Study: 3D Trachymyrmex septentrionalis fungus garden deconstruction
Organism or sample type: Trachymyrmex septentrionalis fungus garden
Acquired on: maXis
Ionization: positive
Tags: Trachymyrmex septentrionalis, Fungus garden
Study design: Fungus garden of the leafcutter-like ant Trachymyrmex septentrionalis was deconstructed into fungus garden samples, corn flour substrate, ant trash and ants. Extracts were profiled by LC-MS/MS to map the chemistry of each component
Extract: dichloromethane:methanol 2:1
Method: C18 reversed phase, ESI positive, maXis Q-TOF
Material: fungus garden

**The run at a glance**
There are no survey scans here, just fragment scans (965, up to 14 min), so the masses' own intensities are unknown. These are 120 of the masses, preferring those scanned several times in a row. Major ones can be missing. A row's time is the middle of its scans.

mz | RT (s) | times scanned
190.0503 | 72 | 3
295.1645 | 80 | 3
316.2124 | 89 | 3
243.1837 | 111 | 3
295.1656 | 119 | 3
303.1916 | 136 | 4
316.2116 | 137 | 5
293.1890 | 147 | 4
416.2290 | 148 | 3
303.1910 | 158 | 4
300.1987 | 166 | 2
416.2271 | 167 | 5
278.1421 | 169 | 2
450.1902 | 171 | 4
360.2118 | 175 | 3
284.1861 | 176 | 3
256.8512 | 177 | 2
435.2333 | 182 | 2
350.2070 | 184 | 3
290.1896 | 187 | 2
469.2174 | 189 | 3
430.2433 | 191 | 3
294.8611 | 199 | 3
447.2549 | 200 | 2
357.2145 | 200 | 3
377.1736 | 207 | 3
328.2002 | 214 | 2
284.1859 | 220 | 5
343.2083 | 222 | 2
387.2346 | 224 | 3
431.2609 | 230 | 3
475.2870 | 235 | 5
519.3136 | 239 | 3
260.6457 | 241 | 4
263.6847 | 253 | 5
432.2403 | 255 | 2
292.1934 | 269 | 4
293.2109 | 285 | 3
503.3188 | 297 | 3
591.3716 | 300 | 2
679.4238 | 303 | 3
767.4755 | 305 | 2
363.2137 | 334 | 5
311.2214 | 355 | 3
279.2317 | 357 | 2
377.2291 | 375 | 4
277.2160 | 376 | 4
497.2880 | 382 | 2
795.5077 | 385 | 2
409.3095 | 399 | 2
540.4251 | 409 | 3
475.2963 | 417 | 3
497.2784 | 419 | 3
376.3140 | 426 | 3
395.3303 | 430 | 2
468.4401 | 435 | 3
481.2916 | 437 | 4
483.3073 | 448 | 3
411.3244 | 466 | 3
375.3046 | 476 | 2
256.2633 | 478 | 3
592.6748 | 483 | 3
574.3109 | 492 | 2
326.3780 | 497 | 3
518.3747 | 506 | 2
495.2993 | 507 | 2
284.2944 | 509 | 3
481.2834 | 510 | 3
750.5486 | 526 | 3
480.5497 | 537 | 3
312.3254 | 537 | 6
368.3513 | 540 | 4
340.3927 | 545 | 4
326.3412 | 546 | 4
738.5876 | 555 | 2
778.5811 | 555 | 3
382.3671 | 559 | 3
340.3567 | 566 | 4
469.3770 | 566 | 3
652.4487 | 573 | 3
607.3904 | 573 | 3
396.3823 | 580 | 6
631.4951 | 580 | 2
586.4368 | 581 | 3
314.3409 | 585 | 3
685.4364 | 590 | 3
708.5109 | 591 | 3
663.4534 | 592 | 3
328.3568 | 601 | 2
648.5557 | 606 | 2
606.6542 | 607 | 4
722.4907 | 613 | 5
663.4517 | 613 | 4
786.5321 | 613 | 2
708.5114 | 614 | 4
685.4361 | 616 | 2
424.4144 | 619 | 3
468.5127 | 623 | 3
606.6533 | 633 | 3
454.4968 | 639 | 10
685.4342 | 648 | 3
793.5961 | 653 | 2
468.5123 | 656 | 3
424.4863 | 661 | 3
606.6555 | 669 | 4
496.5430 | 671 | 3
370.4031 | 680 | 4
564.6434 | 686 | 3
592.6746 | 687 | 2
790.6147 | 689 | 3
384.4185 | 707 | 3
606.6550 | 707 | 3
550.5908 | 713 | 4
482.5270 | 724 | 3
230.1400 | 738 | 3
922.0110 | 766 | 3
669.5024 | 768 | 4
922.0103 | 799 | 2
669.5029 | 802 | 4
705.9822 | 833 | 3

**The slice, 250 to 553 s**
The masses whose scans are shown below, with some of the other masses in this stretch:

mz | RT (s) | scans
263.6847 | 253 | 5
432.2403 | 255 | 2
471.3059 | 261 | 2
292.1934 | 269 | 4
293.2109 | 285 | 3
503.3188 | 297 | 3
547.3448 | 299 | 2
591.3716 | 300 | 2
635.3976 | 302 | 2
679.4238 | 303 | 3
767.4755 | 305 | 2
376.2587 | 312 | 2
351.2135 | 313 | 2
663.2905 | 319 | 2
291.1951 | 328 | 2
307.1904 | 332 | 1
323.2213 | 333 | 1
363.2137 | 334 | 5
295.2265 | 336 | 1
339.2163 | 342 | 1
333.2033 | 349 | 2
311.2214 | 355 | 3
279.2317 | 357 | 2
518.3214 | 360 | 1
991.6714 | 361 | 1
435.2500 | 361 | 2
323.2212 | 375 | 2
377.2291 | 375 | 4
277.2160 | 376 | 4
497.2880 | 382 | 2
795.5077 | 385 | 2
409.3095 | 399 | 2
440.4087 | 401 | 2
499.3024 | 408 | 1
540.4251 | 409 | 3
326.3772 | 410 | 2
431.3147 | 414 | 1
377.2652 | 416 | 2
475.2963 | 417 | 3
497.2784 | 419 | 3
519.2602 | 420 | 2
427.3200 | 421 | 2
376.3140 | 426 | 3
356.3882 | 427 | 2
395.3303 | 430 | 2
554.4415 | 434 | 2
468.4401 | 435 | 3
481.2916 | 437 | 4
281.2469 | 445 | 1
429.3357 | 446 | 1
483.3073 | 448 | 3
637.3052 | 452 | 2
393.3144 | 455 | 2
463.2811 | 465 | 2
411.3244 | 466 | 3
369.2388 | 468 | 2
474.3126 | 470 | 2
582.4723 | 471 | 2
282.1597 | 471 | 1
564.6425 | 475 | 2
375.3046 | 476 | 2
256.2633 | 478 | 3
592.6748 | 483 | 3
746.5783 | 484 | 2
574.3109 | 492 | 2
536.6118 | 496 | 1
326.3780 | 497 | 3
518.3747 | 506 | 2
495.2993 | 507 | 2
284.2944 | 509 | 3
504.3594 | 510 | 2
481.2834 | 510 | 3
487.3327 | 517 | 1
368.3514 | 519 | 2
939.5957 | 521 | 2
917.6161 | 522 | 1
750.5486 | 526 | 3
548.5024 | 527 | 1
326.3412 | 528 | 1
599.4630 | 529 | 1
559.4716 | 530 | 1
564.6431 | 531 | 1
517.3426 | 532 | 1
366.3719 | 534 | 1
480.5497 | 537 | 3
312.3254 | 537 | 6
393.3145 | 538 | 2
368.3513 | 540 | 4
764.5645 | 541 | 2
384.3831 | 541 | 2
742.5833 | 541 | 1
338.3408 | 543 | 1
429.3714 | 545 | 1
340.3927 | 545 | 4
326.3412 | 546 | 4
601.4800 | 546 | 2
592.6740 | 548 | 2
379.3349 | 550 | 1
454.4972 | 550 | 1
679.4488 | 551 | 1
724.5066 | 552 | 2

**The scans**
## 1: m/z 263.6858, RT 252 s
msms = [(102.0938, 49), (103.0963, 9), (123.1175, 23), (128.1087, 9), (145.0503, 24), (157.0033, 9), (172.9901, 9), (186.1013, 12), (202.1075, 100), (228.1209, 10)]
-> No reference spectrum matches. Formula: undetermined.

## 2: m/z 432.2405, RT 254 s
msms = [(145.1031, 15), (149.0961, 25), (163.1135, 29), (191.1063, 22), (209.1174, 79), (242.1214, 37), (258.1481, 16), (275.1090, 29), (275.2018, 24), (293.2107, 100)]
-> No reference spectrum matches. Formula: undetermined.

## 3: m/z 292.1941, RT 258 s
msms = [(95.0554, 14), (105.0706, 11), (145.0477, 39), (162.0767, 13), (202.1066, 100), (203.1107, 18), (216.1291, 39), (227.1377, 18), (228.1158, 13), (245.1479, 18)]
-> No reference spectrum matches. Formula: undetermined.

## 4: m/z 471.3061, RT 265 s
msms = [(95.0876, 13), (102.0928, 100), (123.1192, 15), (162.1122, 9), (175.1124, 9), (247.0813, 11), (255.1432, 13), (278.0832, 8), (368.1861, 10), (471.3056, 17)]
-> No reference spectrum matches. Ranked ion formulas (unconfirmed): C24H43N2O7+ 0.13. Low-mass fragments fit 102.0928 C5H12NO+.

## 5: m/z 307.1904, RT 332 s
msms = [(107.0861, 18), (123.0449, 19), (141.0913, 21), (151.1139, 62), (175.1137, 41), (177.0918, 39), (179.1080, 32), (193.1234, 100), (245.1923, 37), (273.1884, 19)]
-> Ion formula C18H27O4+; adduct and structure open.
Assigned peaks:
  245.1923 C17H25O+ (loss of CH2O3)
  193.1234 C12H17O2+
  179.1080 C11H15O2+
  177.0918 C11H13O2+
  141.0913 C8H13O2+
  123.0449 C7H7O2+
  107.0861 C8H11+

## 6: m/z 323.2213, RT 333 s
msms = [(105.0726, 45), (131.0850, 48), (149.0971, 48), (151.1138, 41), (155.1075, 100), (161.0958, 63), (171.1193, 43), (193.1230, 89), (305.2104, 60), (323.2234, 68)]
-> Ion formula C19H31O4+; adduct and structure open.
Assigned peaks:
  323.2234 precursor
  305.2104 C19H29O3+ (loss of H2O)
  193.1230 C12H17O2+
  161.0958 C11H13O+
  155.1075 C9H15O2+
  149.0971 C10H13O+
  131.0850 C10H11+

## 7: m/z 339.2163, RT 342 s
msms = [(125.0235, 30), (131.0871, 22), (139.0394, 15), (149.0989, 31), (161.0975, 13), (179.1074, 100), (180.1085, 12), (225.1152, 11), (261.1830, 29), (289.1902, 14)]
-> Ion formula C19H31O5+; adduct and structure open.
Assigned peaks:
  179.1074 C11H15O2+
  161.0975 C11H13O+
  139.0394 C7H7O3+
  131.0871 C10H11+
  125.0235 C6H5O3+

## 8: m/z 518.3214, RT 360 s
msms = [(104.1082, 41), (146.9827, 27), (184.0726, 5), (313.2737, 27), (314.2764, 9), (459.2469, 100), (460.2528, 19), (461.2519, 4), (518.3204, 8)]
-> C24H50NO7P, [M+Na]+: LPC 16:0 or an isomer (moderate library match).
Assigned peaks:
  518.3204 precursor
  459.2469 C21H41NaO7P+ (loss of C3H9N)
  313.2737 C19H37O3+
  146.9827 C2H5NaO4P+
  104.1082 C5H14NO+

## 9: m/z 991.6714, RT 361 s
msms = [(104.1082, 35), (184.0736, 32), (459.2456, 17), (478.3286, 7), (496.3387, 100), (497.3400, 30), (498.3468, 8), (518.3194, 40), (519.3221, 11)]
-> Comes out with scan 8, and the two masses fit one molecule, C24H50NO7P, as [M+Na]+ there and [2M+H]+ here. So this ion is probably C48H101N2O14P2+.
Assigned peaks:
  478.3286 C24H49NO6P+
  184.0736 C5H15NO4P+
  104.1082 C5H14NO+

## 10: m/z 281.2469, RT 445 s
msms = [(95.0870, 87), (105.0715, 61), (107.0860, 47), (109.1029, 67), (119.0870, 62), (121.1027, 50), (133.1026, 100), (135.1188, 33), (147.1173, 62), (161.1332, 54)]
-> Ion formula C18H33O2+; adduct and structure open.
Assigned peaks:
  147.1173 C11H15+
  133.1026 C10H13+
  121.1027 C9H13+
  119.0870 C9H11+
  107.0860 C8H11+

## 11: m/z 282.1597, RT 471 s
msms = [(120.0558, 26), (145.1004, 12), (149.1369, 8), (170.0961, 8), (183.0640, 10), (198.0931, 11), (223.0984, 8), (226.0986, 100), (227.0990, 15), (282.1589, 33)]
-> C17H20N3O+; most likely C17H19N3O as [M+H]+. No structure assigned.
Assigned peaks:
  282.1589 precursor
  226.0986 C13H12N3O+ (loss of C4H8)
  198.0931 C13H12NO+ (loss of C4H8N2)
  170.0961 C12H12N+
  120.0558 C6H6N3+
Possible structures for C17H19N3O [M+H]+ (probability):
  2-(benzotriazol-2-yl)-6-tert-butyl-4-methylphenol, Cc1cc(-n2nc3ccccc3n2)c(O)c(C(C)(C)C)c1: 0.37
  not listed: 0.63

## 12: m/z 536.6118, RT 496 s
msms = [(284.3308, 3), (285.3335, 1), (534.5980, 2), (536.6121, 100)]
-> Ion formula C37H78N+; adduct and structure open.
Assigned peaks:
  536.6121 precursor
  284.3308 C19H42N+
Possible structures (probability):
  N-methyl-N-octadecyloctadecan-1-amine, CCCCCCCCCCCCCCCCCCN(C)CCCCCCCCCCCCCCCCCC as [M+H]+: 0.37
  heptadecyl-dimethyl-octadecylazanium, CCCCCCCCCCCCCCCCCC[N+](C)(C)CCCCCCCCCCCCCCCCC as [M]+: 0.19
  not listed: 0.44

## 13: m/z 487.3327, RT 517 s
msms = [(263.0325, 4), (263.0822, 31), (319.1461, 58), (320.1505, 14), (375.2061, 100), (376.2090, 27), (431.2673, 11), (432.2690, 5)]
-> Ion formula probably C30H48O3P+. This scan alone may not settle the call.

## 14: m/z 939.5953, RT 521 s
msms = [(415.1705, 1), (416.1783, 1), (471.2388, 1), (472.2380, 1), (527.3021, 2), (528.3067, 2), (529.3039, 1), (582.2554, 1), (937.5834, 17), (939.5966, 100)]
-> Ion formula probably C56H84NaO10+. Another ion of the same compound would help confirm this.

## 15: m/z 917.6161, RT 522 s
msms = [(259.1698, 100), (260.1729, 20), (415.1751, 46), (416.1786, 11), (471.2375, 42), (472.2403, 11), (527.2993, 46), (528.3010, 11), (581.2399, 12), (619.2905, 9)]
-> Likely CC(C)(C)c1cc(CCC(=O)OCC(CO)(COC(=O)CCc2cc(C(C)(C)C)c(O)c(C(C)(C)C)c2)COC(=O)CCc2cc(C(C)(C)C)c(O)c(C(C)(C)C)c2)cc(C(C)(C)C)c1O (C56H84O10, [M+H]+).
Assigned peaks:
  619.2905 C36H43O9+
  581.2399 C32H37O10+
  527.2993 C31H43O7+
  471.2375 C27H35O7+
  415.1751 C23H27O7+
  259.1698 C17H23O2+
Possible structures for C56H84O10 [M+H]+ (probability):
  CC(C)(C)c1cc(CCC(=O)OCC(CO)(COC(=O)CCc2cc(C(C)(C)C)c(O)c(C(C)(C)C)c2)COC(=O)CCc2cc(C(C)(C)C)c(O)c(C(C)(C)C)c2)cc(C(C)(C)C)c1O: 0.73
  not listed: 0.27

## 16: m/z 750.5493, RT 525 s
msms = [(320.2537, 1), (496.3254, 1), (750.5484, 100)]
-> Likely the lipid HexCer 35:2;O3 (C41H77NO9, [M+Na]+).

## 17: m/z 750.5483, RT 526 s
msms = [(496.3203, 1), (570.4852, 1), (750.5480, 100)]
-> Ion formula probably C41H77NNaO9+. This scan alone may not settle the call.

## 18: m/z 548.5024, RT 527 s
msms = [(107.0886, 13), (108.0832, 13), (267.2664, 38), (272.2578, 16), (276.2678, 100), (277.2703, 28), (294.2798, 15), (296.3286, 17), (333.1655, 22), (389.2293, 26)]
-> Likely the lipid Cer 35:3;O2 (C35H65NO3, [M+H]+).

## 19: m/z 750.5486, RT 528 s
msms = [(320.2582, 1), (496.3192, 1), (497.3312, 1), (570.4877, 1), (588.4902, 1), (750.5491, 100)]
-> C41H77NNaO9+; most likely C41H77NO9 as [M+Na]+. No structure assigned.
Assigned peaks:
  750.5491 precursor
  570.4877 C35H65NNaO3+

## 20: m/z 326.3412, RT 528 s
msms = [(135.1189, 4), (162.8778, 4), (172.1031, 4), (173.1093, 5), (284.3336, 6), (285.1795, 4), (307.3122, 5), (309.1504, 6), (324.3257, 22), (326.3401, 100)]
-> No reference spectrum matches. Ranked ion formulas (unconfirmed): C21H44NO+ 0.09. Neutral losses: C2H2O to 284.3336.

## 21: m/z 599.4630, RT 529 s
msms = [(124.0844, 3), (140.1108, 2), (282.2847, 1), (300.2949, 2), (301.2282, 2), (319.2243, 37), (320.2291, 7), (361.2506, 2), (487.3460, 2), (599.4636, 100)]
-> Ion formula probably C36H64NaO5+. Another ion of the same compound would help confirm this.
Assigned peaks:
  599.4636 precursor
  319.2243 C18H32NaO3+

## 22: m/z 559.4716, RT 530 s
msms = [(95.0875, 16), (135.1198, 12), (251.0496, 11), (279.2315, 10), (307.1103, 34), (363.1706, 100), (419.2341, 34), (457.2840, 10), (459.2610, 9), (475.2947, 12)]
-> Ion formula probably C36H63O4+. This scan alone may not settle the call. Much of the strong signal is not assigned to this ion.

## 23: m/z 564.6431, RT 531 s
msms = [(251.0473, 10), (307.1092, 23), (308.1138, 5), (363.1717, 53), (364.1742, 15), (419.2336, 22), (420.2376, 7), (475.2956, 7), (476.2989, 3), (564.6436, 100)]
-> Ion formula probably C39H82N+. This scan alone may not settle the call. Much of the strong signal is not assigned to this ion.

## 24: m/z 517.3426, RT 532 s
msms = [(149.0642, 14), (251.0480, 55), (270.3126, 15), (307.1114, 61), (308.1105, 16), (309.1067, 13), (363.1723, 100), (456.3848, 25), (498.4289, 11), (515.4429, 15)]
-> C31H50O4P+; most likely C31H49O4P as [M+H]+. No structure assigned. This scan alone may not settle the call.
Assigned peaks:
  363.1723 C20H28O4P+
  307.1114 C16H20O4P+
  251.0480 C12H12O4P+
Possible structures for C31H49O4P [M+H]+ (probability):
  CC(C)OP(=O)(Oc1ccc(C(C)(C)C)cc1C(C)(C)C)Oc1ccc(C(C)(C)C)cc1C(C)(C)C (in silico): 0.13
  CCCOP(=O)(Oc1ccc(C(C)(C)C)cc1C(C)(C)C)Oc1ccc(C(C)(C)C)cc1C(C)(C)C (in silico): 0.06
  not listed: 0.81

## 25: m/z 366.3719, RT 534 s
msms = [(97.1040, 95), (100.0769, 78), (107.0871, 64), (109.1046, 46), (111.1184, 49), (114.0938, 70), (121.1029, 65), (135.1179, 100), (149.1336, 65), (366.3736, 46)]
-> A weak lead: FA 24:1 amide, C24H47NO, [M+H]+.

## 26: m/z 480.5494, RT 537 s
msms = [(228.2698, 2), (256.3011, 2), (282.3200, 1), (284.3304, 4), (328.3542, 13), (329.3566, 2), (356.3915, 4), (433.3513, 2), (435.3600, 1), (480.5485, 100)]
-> Ion formula probably C33H70N+.

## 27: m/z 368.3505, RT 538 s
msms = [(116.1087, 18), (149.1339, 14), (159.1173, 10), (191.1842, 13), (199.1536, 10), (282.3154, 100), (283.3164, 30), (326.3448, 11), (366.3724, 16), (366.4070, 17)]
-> Ion formula probably C23H46NO2+.
Assigned peaks:
  326.3448 C21H44NO+ (loss of C2H2O)
  282.3154 C19H40N+ (loss of C4H6O2)
  159.1173 C12H15+
  149.1339 C11H17+

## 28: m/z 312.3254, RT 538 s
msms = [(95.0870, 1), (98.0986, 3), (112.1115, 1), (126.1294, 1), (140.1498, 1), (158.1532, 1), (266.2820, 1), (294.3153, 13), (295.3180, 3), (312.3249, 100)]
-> C20H42NO+; most likely C20H41NO as [M+H]+. No structure assigned. This scan alone may not settle the call.
Assigned peaks:
  312.3249 precursor
  294.3153 C20H40N+ (loss of H2O)
  112.1115 C7H14N+

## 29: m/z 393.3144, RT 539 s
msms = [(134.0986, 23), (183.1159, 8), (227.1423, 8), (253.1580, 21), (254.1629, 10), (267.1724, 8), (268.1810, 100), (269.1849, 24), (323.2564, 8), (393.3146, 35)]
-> Ion formula probably C28H41O+. This scan alone may not settle the call.

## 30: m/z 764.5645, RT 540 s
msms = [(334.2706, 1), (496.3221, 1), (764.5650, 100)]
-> Ion formula probably C42H79NNaO9+. This scan alone may not settle the call.

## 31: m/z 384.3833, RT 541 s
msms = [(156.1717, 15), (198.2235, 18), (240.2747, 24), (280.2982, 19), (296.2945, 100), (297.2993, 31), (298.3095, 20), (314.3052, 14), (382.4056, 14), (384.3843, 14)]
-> Ion formula C24H50NO2+; adduct and structure open. This scan alone may not settle the call.

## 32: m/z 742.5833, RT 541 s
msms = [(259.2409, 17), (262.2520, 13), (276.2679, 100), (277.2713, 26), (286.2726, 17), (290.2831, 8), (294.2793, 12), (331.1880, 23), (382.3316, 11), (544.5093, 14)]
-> Lipid HexCer 36:2;O3 (C42H79NO9, [M+H]+); chains and positions are not fixed.
Assigned peaks:
  544.5093 C36H66NO2+
  382.3316 C23H44NO3+
  294.2793 C19H36NO+
  276.2679 C19H34N+

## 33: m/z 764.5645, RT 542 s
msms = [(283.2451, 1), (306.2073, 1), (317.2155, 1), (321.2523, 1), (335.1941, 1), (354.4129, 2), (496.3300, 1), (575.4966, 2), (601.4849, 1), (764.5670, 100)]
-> Elutes with scan 32, and the two masses fit one molecule, C42H79NO9, as [M+H]+ there and [M+Na]+ here. So this ion is probably C42H79NNaO9+.
Assigned peaks:
  764.5670 precursor
  575.4966 C36H65NO4+•
  496.3300 C27H46NO7+
  354.4129 C24H52N+
  317.2155 C23H27N+•
  306.2073 C18H28NO3+

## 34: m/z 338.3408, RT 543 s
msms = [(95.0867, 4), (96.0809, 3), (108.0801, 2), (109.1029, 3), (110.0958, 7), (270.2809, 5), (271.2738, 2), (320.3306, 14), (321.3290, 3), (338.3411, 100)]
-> Ion formula probably C22H44NO+.
Assigned peaks:
  338.3411 precursor
  320.3306 C22H42N+ (loss of H2O)
  270.2809 C17H36NO+ (loss of C5H8)
  110.0958 C7H12N+
  108.0801 C7H10N+
  96.0809 C6H10N+
  95.0867 C7H11+

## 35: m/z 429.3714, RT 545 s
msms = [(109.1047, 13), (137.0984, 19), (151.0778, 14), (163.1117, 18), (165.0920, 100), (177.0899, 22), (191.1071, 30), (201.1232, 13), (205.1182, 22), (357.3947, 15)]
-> Ion formula C29H49O2+; adduct and structure open.
Assigned peaks:
  191.1071 C12H15O2+
  165.0920 C10H13O2+
  163.1117 C11H15O+

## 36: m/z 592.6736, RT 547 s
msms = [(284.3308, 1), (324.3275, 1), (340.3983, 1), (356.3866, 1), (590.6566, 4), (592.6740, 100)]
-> Ion formula C41H86N+; adduct and structure open. This scan alone may not settle the call.

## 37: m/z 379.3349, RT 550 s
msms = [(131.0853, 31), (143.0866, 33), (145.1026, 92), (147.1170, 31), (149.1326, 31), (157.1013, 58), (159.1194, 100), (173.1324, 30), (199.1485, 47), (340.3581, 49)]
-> Ion formula C28H43+; adduct and structure open.
Assigned peaks:
  199.1485 C15H19+
  173.1324 C13H17+
  157.1013 C12H13+
  149.1326 C11H17+
  147.1170 C11H15+
  145.1026 C11H13+
  143.0866 C11H11+
  131.0853 C10H11+

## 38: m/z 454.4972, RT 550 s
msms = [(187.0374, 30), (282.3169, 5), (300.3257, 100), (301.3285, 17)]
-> Ion formula probably C30H64NO+.
Assigned peaks:
  300.3257 C19H42NO+
  282.3169 C19H40N+

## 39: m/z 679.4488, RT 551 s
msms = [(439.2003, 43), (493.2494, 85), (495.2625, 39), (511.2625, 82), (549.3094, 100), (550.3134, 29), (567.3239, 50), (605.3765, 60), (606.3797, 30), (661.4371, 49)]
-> Ion formula probably C42H64O5P+.
Assigned peaks:
  661.4371 C42H62O4P+ (loss of H2O)
  605.3765 C38H54O4P+ (loss of C4H10O)
  567.3239 C34H48O5P+
  511.2625 C30H40O5P+
  493.2494 C30H38O4P+

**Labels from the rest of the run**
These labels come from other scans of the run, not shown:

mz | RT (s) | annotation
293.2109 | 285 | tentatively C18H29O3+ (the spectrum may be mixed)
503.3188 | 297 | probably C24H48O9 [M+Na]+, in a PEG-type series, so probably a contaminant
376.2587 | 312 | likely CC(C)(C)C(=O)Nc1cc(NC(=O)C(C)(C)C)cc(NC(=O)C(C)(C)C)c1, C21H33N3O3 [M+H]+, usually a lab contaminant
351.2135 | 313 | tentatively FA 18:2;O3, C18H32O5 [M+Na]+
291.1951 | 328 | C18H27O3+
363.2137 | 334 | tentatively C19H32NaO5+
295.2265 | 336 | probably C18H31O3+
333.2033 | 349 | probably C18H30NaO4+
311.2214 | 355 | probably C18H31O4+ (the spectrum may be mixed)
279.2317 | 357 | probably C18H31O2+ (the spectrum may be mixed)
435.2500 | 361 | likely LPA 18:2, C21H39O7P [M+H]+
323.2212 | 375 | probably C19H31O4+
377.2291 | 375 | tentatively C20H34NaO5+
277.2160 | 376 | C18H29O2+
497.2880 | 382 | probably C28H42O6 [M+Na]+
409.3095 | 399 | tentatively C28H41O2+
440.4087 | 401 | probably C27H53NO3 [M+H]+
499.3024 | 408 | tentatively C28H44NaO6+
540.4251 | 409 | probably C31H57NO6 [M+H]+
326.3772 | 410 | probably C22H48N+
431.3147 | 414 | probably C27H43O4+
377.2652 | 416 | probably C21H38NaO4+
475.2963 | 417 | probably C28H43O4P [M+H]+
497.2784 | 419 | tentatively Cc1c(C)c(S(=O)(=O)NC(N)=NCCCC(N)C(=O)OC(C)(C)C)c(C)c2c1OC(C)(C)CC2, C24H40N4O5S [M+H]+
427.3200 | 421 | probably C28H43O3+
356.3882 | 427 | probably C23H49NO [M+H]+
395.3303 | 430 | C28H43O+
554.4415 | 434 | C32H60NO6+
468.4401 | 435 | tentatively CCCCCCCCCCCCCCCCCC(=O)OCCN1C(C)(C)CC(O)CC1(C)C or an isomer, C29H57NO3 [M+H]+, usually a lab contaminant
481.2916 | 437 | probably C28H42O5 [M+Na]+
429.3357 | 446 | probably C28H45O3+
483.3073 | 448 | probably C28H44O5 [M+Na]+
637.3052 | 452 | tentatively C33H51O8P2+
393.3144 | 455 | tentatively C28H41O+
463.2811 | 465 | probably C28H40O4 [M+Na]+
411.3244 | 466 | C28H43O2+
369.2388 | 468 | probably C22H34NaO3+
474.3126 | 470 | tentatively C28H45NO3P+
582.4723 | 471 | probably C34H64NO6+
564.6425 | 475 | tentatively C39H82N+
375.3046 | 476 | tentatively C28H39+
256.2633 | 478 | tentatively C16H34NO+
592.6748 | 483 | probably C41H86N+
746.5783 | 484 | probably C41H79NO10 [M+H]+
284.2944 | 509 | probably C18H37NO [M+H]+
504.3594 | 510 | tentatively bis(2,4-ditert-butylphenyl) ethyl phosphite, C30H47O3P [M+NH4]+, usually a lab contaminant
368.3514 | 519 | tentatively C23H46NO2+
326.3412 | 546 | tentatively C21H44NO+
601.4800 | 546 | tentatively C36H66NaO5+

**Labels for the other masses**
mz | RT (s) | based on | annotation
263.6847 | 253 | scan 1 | no label
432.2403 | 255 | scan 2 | no label
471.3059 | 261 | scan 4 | no label
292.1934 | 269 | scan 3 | no label
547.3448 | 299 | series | likely a PEG-type polymer or detergent, in a series 44.026 Da apart in neutral mass
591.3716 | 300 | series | likely a PEG-type polymer or detergent, in a series 44.026 Da apart in neutral mass
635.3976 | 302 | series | likely a PEG-type polymer or detergent, in a series 44.026 Da apart in neutral mass
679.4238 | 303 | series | likely a PEG-type polymer or detergent, in a series 44.026 Da apart in neutral mass
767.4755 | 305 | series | likely a PEG-type polymer or detergent, in a series 44.026 Da apart in neutral mass
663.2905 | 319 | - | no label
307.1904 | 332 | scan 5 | C18H27O4+
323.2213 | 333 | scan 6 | C19H31O4+
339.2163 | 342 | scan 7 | C19H31O5+
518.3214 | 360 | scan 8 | tentatively LPC 16:0 or an isomer, C24H50NO7P [M+Na]+
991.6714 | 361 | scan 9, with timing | probably [2M+H]+ of the molecule that gives 518.3214 (tentatively LPC 16:0 or an isomer)
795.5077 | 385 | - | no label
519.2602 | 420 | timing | probably [M+Na]+ of the molecule that gives 497.2784 (C24H40N4O5S)
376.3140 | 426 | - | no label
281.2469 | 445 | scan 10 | C18H33O2+
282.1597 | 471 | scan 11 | probably C17H19N3O [M+H]+
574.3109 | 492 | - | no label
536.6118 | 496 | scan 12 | C37H78N+
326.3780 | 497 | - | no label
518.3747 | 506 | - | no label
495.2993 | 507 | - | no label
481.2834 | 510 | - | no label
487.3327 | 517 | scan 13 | tentatively C30H48O3P+
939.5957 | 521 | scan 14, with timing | probably [M+Na]+ of the molecule that gives 917.6161 (C56H84O10), usually a lab contaminant
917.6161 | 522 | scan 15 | likely CC(C)(C)c1cc(CCC(=O)OCC(CO)(COC(=O)CCc2cc(C(C)(C)C)c(O)c(C(C)(C)C)c2)COC(=O)CCc2cc(C(C)(C)C)c(O)c(C(C)(C)C)c2)cc(C(C)(C)C)c1O, C56H84O10 [M+H]+, usually a lab contaminant
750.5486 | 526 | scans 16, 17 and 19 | likely HexCer 35:2;O3, C41H77NO9 [M+Na]+
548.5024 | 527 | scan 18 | likely Cer 35:3;O2, C35H65NO3 [M+H]+
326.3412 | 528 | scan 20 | no label
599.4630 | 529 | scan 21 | tentatively C36H64NaO5+
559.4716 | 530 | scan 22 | tentatively C36H63O4+ (the spectrum may be mixed)
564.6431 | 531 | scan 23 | tentatively C39H82N+ (the spectrum may be mixed)
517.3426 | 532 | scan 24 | probably C31H49O4P [M+H]+
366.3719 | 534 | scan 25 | tentatively FA 24:1 amide, C24H47NO [M+H]+, usually a lab contaminant
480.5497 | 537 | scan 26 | tentatively C33H70N+
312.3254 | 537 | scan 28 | probably C20H41NO [M+H]+
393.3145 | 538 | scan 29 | tentatively C28H41O+
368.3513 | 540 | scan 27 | tentatively C23H46NO2+
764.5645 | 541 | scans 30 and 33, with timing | probably [M+Na]+ of the molecule that gives 742.5833 (HexCer 36:2;O3)
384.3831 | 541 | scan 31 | probably C24H50NO2+
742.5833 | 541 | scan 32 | HexCer 36:2;O3, C42H79NO9 [M+H]+
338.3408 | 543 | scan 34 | tentatively C22H44NO+
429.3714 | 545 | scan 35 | C29H49O2+
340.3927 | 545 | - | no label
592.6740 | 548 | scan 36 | probably C41H86N+
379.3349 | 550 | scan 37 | C28H43+
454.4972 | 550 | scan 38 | tentatively C30H64NO+
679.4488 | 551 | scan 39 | tentatively C42H64O5P+
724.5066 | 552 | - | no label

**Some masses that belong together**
- At 360 s, 2 masses probably come from one molecule, tentatively LPC 16:0 or an isomer (C24H50NO7P): 518.3214 [M+Na]+ and 991.6714 [2M+H]+.
- At 419 s, 2 masses probably come from one molecule, tentatively Cc1c(C)c(S(=O)(=O)NC(N)=NCCCC(N)C(=O)OC(C)(C)C)c(C)c2c1OC(C)(C)CC2 (C24H40N4O5S): 497.2784 [M+H]+ and 519.2602 [M+Na]+.
- At 522 s, 2 masses probably come from one molecule, likely CC(C)(C)c1cc(CCC(=O)OCC(CO)(COC(=O)CCc2cc(C(C)(C)C)c(O)c(C(C)(C)C)c2)COC(=O)CCc2cc(C(C)(C)C)c(O)c(C(C)(C)C)c2)cc(C(C)(C)C)c1O (C56H84O10), usually a lab contaminant: 917.6161 [M+H]+ and 939.5957 [M+Na]+.
- At 541 s, 2 masses probably come from one molecule, HexCer 36:2;O3 (C42H79NO9): 742.5833 [M+H]+ and 764.5645 [M+Na]+.